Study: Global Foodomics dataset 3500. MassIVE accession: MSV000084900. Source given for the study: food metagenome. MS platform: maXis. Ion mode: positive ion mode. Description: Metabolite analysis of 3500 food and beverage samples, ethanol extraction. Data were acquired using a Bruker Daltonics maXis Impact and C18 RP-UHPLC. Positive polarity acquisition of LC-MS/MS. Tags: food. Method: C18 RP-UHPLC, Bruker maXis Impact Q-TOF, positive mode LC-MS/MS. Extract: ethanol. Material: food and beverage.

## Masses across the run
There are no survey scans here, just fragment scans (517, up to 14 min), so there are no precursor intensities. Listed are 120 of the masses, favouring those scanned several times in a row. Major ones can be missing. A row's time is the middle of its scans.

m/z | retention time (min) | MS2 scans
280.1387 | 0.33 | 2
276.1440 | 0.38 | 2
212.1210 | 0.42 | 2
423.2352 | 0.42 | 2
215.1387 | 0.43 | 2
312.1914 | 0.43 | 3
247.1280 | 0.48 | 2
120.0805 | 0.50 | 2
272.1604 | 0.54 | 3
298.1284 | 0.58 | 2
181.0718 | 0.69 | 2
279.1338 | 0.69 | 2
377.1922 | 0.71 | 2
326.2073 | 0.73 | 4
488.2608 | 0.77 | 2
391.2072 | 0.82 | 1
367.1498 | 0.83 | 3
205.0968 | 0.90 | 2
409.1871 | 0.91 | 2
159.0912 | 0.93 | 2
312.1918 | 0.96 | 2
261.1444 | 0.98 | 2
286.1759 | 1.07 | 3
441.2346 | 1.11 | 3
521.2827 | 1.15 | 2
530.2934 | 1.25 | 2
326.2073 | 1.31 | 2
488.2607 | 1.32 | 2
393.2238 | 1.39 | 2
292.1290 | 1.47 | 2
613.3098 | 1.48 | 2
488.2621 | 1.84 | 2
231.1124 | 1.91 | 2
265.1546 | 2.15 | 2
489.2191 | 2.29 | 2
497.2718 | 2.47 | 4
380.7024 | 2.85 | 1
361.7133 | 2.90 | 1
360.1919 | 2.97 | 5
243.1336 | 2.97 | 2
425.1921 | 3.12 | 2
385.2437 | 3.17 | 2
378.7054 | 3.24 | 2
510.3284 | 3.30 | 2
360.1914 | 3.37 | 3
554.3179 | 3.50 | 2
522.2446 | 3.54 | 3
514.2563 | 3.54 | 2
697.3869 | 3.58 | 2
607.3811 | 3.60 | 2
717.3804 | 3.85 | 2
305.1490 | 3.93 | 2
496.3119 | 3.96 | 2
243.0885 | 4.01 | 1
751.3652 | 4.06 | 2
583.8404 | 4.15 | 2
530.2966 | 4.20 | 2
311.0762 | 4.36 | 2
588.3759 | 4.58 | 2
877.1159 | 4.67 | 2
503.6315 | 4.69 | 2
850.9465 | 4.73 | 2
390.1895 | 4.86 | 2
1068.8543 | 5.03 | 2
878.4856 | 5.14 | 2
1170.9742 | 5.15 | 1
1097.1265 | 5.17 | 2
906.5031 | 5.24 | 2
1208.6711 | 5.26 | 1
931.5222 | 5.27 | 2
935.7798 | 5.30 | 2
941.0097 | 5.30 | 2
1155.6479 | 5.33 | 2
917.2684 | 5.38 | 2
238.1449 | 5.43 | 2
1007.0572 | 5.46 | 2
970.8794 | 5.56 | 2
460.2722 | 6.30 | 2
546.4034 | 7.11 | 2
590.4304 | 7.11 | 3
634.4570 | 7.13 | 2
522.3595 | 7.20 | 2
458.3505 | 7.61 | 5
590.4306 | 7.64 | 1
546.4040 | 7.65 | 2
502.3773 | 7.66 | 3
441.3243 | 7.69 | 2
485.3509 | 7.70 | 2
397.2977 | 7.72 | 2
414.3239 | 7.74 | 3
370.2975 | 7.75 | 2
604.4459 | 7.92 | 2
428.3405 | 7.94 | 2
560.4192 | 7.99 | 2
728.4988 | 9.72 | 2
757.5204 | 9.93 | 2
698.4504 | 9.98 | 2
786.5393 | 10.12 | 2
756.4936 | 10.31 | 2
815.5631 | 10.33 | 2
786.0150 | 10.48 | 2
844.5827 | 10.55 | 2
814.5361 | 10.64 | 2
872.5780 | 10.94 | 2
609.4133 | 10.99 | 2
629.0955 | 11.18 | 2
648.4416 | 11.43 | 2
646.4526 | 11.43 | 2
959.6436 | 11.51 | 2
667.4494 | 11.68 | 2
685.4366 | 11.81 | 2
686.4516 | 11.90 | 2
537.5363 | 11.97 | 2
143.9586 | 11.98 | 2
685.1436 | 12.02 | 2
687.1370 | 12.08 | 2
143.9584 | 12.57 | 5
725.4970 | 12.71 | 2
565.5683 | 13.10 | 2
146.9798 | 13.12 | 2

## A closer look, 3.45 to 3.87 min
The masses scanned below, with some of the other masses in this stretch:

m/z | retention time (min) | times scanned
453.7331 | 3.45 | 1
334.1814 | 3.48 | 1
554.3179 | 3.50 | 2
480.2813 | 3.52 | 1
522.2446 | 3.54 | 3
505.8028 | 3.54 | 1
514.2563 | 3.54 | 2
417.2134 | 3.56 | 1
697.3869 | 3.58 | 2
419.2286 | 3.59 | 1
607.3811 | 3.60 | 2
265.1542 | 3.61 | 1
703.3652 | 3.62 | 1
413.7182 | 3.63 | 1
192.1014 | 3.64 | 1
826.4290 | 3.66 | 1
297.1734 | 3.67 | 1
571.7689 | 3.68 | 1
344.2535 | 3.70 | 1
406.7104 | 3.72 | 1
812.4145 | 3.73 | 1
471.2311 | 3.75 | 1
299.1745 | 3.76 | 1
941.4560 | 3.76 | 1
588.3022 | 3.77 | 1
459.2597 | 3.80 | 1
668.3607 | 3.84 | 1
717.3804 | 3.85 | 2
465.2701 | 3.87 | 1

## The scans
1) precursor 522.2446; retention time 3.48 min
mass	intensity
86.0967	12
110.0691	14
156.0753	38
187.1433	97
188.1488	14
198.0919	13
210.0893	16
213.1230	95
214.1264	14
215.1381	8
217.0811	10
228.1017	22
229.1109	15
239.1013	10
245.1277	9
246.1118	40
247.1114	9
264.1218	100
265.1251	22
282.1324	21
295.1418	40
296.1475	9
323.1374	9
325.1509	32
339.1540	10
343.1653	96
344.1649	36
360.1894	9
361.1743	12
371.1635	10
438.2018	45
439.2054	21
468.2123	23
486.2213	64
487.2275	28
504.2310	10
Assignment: C25H36N3O9+; most likely C25H35N3O9 as [M+H]+. No structure assigned. Confidence 0.90. Class: Carboxylic acids and derivatives.
Peak assignments: 86.0967 C5H12N+; 156.0753 C6H10N3O2+; 187.1433 C9H19N2O2+; 198.0919 C13H12NO+; 210.0893 C14H12NO+; 213.1230 C10H17N2O3+; 215.1381 C10H19N2O3+; 217.0811 C8H13N2O5+; 228.1017 C14H14NO2+; 239.1013 C11H15N2O4+; 245.1277 C14H17N2O2+; 246.1118 C14H16NO3+; 247.1114 C18H15O+; 264.1218 C14H18NO4+; 282.1324 C14H20NO5+; 295.1418 C18H19N2O2+; 325.1509 C13H25O9+; 339.1540 C16H23N2O6+; 343.1653 C19H23N2O4+; 360.1894 C19H26N3O4+; 361.1743 C19H25N2O5+; 438.2018 C24H28N3O5+; 468.2123 C25H30N3O6+ (loss of 3 H2O); 486.2213 C25H32N3O7+ (loss of 2 H2O); 504.2310 C25H34N3O8+ (loss of H2O)
Possible structures for C25H35N3O9 [M+H]+ (probability): 0.14 O=C(CNC(Cc1ccccc1)C(=O)N1CCCC1C(=O)N1CCCC1C(=O)O)C(O)C(O)C(O)CO (in silico); 0.04 O=C(O)C1CCCN1C(=O)C1CCCN1C(=O)C(Cc1ccccc1)NCC1(O)OC(CO)C(O)C1O (in silico); 0.82 not listed

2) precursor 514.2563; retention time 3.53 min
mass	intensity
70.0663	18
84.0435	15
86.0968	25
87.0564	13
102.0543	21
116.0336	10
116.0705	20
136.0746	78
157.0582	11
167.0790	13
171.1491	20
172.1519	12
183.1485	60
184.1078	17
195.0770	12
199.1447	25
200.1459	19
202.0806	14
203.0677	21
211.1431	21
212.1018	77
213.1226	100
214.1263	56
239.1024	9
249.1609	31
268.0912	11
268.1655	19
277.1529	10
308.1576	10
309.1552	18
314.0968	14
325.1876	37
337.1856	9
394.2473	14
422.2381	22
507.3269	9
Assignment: Ion formula probably C27H36N3O7+. Another ion of the same compound would help confirm this. Confidence 0.57.
Peak assignments: 70.0663 C4H8N+; 84.0435 C4H6NO+; 86.0968 C5H12N+; 87.0564 C3H7N2O+; 102.0543 C4H8NO2+; 116.0336 C4H6NO3+; 116.0705 C5H10NO2+; 136.0746 C8H10NO+; 171.1491 C9H19N2O+; 183.1485 C10H19N2O+; 184.1078 C8H14N3O2+; 195.0770 C9H11N2O3+; 199.1447 C10H19N2O2+; 202.0806 C7H12N3O4+; 203.0677 C7H11N2O5+; 211.1431 C11H19N2O2+; 212.1018 C9H14N3O3+; 213.1226 C10H17N2O3+; 239.1024 C11H15N2O4+; 249.1609 C14H21N2O2+; 268.0912 C11H14N3O5+; 268.1655 C13H22N3O3+; 277.1529 C15H21N2O3+; 314.0968 C12H16N3O7+; 394.2473 C24H32N3O2+

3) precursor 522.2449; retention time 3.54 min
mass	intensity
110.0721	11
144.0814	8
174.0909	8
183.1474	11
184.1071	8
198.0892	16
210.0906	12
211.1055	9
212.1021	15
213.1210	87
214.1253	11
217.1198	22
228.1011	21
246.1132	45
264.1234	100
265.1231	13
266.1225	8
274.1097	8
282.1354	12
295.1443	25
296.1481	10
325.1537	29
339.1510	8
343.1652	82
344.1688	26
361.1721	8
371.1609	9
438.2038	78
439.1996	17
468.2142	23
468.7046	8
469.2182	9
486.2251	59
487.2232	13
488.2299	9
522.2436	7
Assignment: C25H36N3O9+; most likely C25H35N3O9 as [M+H]+. No structure assigned. Confidence 0.86. Class: Carboxylic acids and derivatives. A better scan would help confirm this.
Peak assignments: 110.0721 C5H8N3+; 144.0814 C10H10N+; 174.0909 C11H12NO+; 183.1474 C10H19N2O+; 184.1071 C8H14N3O2+; 210.0906 C14H12NO+; 212.1021 C9H14N3O3+; 217.1198 C9H17N2O4+; 228.1011 C14H14NO2+; 246.1132 C14H16NO3+; 264.1234 C14H18NO4+; 265.1231 C18H17O2+; 266.1225 C10H20NO7+; 295.1443 C18H19N2O2+; 325.1537 C19H21N2O3+; 343.1652 C19H23N2O4+; 371.1609 C20H23N2O5+; 438.2038 C24H28N3O5+; 468.2142 C25H30N3O6+ (loss of 3 H2O); 486.2251 C25H32N3O7+ (loss of 2 H2O); 522.2436 C25H36N3O9+ (precursor)
Possible structures for C25H35N3O9 [M+H]+ (probability): 0.12 O=C(CNC(Cc1ccccc1)C(=O)N1CCCC1C(=O)N1CCCC1C(=O)O)C(O)C(O)C(O)CO (in silico); 0.03 O=C(O)C1CCCN1C(=O)C1CCCN1C(=O)C(Cc1ccccc1)NCC1(O)OC(CO)C(O)C1O (in silico); 0.85 not listed

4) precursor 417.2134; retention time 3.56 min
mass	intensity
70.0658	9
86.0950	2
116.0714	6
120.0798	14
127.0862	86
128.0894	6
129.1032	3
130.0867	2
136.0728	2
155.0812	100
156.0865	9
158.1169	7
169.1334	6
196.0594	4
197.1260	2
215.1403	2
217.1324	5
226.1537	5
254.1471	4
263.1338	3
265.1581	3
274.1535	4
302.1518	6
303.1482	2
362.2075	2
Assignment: C21H29N4O5+; most likely C21H28N4O5 as [M+H]+. No structure assigned. Confidence 0.97. Class: Polypeptides.
Peak assignments: 70.0658 C4H8N+; 116.0714 C5H10NO2+; 120.0798 C8H10N+; 127.0862 C6H11N2O+; 155.0812 C7H11N2O2+; 158.1169 C8H16NO2+; 169.1334 C9H17N2O+; 196.0594 C9H10NO4+; 217.1324 C13H17N2O+; 226.1537 C11H20N3O2+; 274.1535 C15H20N3O2+
Possible structures for C21H28N4O5 [M+H]+ (probability): 0.21 NCC(=O)N1CCCC1C(=O)NC(Cc1ccccc1)C(=O)N1CCCC1C(=O)O (in silico); 0.79 not listed

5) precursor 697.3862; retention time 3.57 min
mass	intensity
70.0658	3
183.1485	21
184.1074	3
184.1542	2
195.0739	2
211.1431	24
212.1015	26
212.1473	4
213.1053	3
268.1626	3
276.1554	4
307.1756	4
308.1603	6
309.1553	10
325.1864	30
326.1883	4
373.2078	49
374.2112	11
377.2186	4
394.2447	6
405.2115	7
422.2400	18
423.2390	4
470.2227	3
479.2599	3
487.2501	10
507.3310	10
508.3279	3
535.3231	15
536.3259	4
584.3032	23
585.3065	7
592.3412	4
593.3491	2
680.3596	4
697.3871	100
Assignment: C31H53N8O10+; most likely C31H52N8O10 as [M+H]+. No structure assigned. Confidence 0.97.
Peak assignments: 70.0658 C4H8N+; 183.1485 C10H19N2O+; 184.1074 C8H14N3O2+; 211.1431 C11H19N2O2+; 423.2390 C23H35O7+; 680.3596 C31H50N7O10+ (loss of NH3); 697.3871 C31H53N8O10+ (precursor)

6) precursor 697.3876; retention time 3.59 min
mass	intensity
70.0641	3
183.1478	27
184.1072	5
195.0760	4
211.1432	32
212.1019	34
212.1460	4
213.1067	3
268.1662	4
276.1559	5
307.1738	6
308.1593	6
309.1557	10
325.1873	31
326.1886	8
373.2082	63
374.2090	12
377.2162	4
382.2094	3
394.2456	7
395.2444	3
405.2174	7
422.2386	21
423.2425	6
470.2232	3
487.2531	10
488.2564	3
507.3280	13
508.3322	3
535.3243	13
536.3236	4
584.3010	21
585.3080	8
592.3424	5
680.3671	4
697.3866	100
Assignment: C31H53N8O10+; most likely C31H52N8O10 as [M+H]+. No structure assigned. Confidence 0.97.
Peak assignments: 70.0641 C4H8N+; 184.1072 C8H14N3O2+; 195.0760 C9H11N2O3+; 211.1432 C11H19N2O2+; 212.1019 C9H14N3O3+; 268.1662 C13H22N3O3+; 584.3010 C25H42N7O9+; 585.3080 C27H45N4O10+; 592.3424 C28H46N7O7+; 697.3866 C31H53N8O10+ (precursor)

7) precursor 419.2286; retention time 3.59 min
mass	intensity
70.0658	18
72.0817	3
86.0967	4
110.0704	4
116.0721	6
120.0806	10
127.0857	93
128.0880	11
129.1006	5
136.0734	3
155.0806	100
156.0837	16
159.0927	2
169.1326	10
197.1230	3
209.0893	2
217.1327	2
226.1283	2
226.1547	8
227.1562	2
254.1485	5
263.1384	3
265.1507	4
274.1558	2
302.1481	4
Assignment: C21H31N4O5+; most likely C21H30N4O5 as [M+H]+. No structure assigned. Confidence 0.98. Class: Polypeptides.
Peak assignments: 70.0658 C4H8N+; 120.0806 C8H10N+; 127.0857 C6H11N2O+; 155.0806 C7H11N2O2+; 169.1326 C9H17N2O+; 226.1547 C11H20N3O2+; 254.1485 C12H20N3O3+; 302.1481 C16H20N3O3+
Possible structures for C21H30N4O5 [M+H]+ (probability): 0.16 CC(C)C(NC(=O)C1CCCN1C(=O)CN)C(=O)NC(Cc1ccccc1)C(=O)O (in silico); 0.84 not listed

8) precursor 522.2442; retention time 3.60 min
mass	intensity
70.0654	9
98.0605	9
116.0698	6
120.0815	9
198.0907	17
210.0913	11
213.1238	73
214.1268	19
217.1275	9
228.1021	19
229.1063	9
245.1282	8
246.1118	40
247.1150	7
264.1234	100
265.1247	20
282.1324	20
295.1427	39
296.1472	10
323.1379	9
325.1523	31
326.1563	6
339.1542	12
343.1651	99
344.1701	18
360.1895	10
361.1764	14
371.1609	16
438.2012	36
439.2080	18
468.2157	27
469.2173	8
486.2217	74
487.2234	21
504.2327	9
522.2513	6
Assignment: C25H36N3O9+; most likely C25H35N3O9 as [M+H]+. No structure assigned. Confidence 0.93. Class: Carboxylic acids and derivatives.
Peak assignments: 70.0654 C4H8N+; 98.0605 C5H8NO+; 116.0698 C5H10NO2+; 120.0815 C8H10N+; 198.0907 C13H12NO+; 210.0913 C14H12NO+; 213.1238 C10H17N2O3+; 228.1021 C14H14NO2+; 245.1282 C14H17N2O2+; 246.1118 C14H16NO3+; 264.1234 C14H18NO4+; 282.1324 C14H20NO5+; 295.1427 C18H19N2O2+; 325.1523 C19H21N2O3+; 339.1542 C16H23N2O6+; 343.1651 C19H23N2O4+; 360.1895 C19H26N3O4+; 371.1609 C20H23N2O5+; 438.2012 C24H28N3O5+; 439.2080 C21H31N2O8+ (loss of C4H5NO); 468.2157 C25H30N3O6+ (loss of 3 H2O); 486.2217 C25H32N3O7+ (loss of 2 H2O); 504.2327 C25H34N3O8+ (loss of H2O)
Possible structures for C25H35N3O9 [M+H]+ (probability): 0.14 O=C(CNC(Cc1ccccc1)C(=O)N1CCCC1C(=O)N1CCCC1C(=O)O)C(O)C(O)C(O)CO (in silico); 0.04 O=C(O)C1CCCN1C(=O)C1CCCN1C(=O)C(Cc1ccccc1)NCC1(O)OC(CO)C(O)C1O (in silico); 0.82 not listed

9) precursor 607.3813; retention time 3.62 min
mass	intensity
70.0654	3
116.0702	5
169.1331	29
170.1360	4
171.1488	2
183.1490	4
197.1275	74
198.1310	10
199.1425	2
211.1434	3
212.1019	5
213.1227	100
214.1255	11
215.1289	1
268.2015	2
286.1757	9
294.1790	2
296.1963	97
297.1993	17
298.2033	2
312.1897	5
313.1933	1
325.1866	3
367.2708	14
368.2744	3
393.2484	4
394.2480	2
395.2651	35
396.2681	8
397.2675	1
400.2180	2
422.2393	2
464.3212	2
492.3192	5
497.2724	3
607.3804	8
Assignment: [M+H]+ of C30H50N6O7; a weak lead is CC(C)C(NC(=O)C1CCCN1)C(=O)NC(C(=O)NC(C(=O)N1CCCC1C(=O)N1CCCC1C(=O)O)C(C)C)C(C)C or something close to it. Confidence 0.64. Class: Polypeptides.
Peak assignments: 116.0702 C5H10NO2+; 169.1331 C9H17N2O+; 183.1490 C10H19N2O+; 197.1275 C10H17N2O2+; 212.1019 C9H14N3O3+; 213.1227 C10H17N2O3+; 286.1757 C13H24N3O4+; 296.1963 C15H26N3O3+; 395.2651 C20H35N4O4+; 492.3192 C25H42N5O5+; 607.3804 C30H51N6O7+ (precursor)

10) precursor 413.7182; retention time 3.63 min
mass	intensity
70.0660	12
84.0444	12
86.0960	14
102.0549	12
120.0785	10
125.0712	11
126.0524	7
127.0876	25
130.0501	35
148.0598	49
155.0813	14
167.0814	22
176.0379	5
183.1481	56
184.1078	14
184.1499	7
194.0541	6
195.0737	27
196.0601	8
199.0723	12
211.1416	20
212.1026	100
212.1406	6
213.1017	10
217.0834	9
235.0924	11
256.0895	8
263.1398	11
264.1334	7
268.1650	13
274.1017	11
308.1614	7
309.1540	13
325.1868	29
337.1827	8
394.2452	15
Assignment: Fragments with one fitting formula: 130.0501 C5H8NO3+, 127.0876 C6H11N2O+, 102.0549 C4H8NO2+, 86.0960 C5H12N+, 84.0444 C4H6NO+, 70.0660 C4H8N+. No formula scored well. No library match.

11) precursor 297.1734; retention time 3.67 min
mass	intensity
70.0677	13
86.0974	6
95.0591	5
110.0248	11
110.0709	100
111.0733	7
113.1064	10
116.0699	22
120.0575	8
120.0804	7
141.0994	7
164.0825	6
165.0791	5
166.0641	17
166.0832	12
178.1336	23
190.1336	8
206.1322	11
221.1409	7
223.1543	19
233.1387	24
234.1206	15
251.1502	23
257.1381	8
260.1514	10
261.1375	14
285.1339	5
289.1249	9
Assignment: Fragments with one fitting formula: 120.0804 C8H10N+, 113.1064 C6H13N2+, 86.0974 C5H12N+. No formula scored well. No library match.

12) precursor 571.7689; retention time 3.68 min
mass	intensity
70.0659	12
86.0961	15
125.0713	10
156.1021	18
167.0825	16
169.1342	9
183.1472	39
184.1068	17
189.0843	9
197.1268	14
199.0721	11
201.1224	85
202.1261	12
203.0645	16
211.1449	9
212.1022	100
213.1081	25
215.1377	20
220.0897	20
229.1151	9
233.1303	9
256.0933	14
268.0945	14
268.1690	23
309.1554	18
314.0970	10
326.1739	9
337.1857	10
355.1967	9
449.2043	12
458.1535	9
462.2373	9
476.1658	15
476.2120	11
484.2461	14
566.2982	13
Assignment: Fragments with one fitting formula: 86.0961 C5H12N+, 70.0659 C4H8N+. No formula scored well. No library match.

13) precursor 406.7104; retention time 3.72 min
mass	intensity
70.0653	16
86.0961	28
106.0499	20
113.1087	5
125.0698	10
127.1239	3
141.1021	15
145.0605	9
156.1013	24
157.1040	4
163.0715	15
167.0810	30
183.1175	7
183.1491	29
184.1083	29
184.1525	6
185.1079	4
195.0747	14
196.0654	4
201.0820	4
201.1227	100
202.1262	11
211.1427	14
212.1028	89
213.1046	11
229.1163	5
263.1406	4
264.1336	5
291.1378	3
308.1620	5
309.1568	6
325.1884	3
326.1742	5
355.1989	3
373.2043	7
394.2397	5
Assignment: Fragments with one fitting formula: 106.0499 C3H8NO3+, 86.0961 C5H12N+, 70.0653 C4H8N+. No formula scored well. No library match.

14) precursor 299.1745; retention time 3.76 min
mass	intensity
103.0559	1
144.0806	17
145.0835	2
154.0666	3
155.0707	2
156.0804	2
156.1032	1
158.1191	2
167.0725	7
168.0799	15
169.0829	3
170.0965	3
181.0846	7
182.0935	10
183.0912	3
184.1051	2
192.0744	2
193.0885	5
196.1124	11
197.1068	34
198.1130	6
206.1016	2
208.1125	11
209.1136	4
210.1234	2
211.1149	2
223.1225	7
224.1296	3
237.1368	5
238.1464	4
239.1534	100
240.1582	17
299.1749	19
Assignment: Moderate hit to Roquefortine A, C1(C)CN(C)C2Cc3c[nH]c4cccc(c34)C2C1OC(C)=O; C18H22N2O2 as [M+H]+. The formula is firmer than the structure. Compound class: Alkaloids and derivatives > Ergoline and derivatives.
Peak assignments: 144.0806 C10H10N+; 168.0799 C12H10N+; 183.0912 C12H11N2+; 196.1124 C14H14N+; 197.1068 C13H13N2+; 208.1125 C15H14N+ (loss of C3H9NO2); 239.1534 C16H19N2+ (loss of C2H4O2); 299.1749 C18H23N2O2+ (precursor)

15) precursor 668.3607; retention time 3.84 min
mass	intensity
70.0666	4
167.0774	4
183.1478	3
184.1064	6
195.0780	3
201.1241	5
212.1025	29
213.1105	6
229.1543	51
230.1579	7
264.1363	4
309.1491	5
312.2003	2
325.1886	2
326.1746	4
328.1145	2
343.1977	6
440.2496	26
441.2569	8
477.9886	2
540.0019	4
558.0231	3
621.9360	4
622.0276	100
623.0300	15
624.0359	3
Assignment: C30H50N7O10+; most likely C30H49N7O10 as [M+H]+. No structure assigned. Some main peaks are unassigned, so the spectrum may be mixed.

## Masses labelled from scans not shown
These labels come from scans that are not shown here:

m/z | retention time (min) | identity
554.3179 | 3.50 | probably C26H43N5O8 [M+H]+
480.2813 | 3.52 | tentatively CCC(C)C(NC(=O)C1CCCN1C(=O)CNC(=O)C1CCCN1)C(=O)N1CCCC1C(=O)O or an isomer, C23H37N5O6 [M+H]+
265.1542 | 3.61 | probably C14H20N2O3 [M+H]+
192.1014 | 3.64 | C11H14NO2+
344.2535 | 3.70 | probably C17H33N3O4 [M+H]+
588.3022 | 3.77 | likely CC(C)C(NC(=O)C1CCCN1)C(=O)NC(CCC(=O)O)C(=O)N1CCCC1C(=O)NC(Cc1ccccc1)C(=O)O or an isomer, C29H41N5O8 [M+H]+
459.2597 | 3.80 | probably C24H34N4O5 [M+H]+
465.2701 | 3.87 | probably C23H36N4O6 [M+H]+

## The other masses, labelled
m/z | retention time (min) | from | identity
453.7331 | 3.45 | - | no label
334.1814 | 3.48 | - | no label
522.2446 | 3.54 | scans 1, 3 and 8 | probably C25H35N3O9 [M+H]+
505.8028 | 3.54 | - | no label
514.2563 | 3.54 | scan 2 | tentatively C27H36N3O7+
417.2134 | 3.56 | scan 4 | probably C21H28N4O5 [M+H]+
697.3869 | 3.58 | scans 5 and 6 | probably C31H52N8O10 [M+H]+
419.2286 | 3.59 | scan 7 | probably C21H30N4O5 [M+H]+
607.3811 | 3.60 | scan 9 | tentatively CC(C)C(NC(=O)C1CCCN1)C(=O)NC(C(=O)NC(C(=O)N1CCCC1C(=O)N1CCCC1C(=O)O)C(C)C)C(C)C or an isomer, C30H50N6O7 [M+H]+
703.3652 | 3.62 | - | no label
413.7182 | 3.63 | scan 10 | no label
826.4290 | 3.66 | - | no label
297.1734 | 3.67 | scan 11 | no label
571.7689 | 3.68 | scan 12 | no label
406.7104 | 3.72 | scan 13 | no label
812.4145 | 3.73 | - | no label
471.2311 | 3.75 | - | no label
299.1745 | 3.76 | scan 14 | tentatively Roquefortine A or an isomer, C18H22N2O2 [M+H]+
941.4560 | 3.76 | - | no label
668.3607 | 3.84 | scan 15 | probably C30H49N7O10 [M+H]+ (the spectrum may be mixed)
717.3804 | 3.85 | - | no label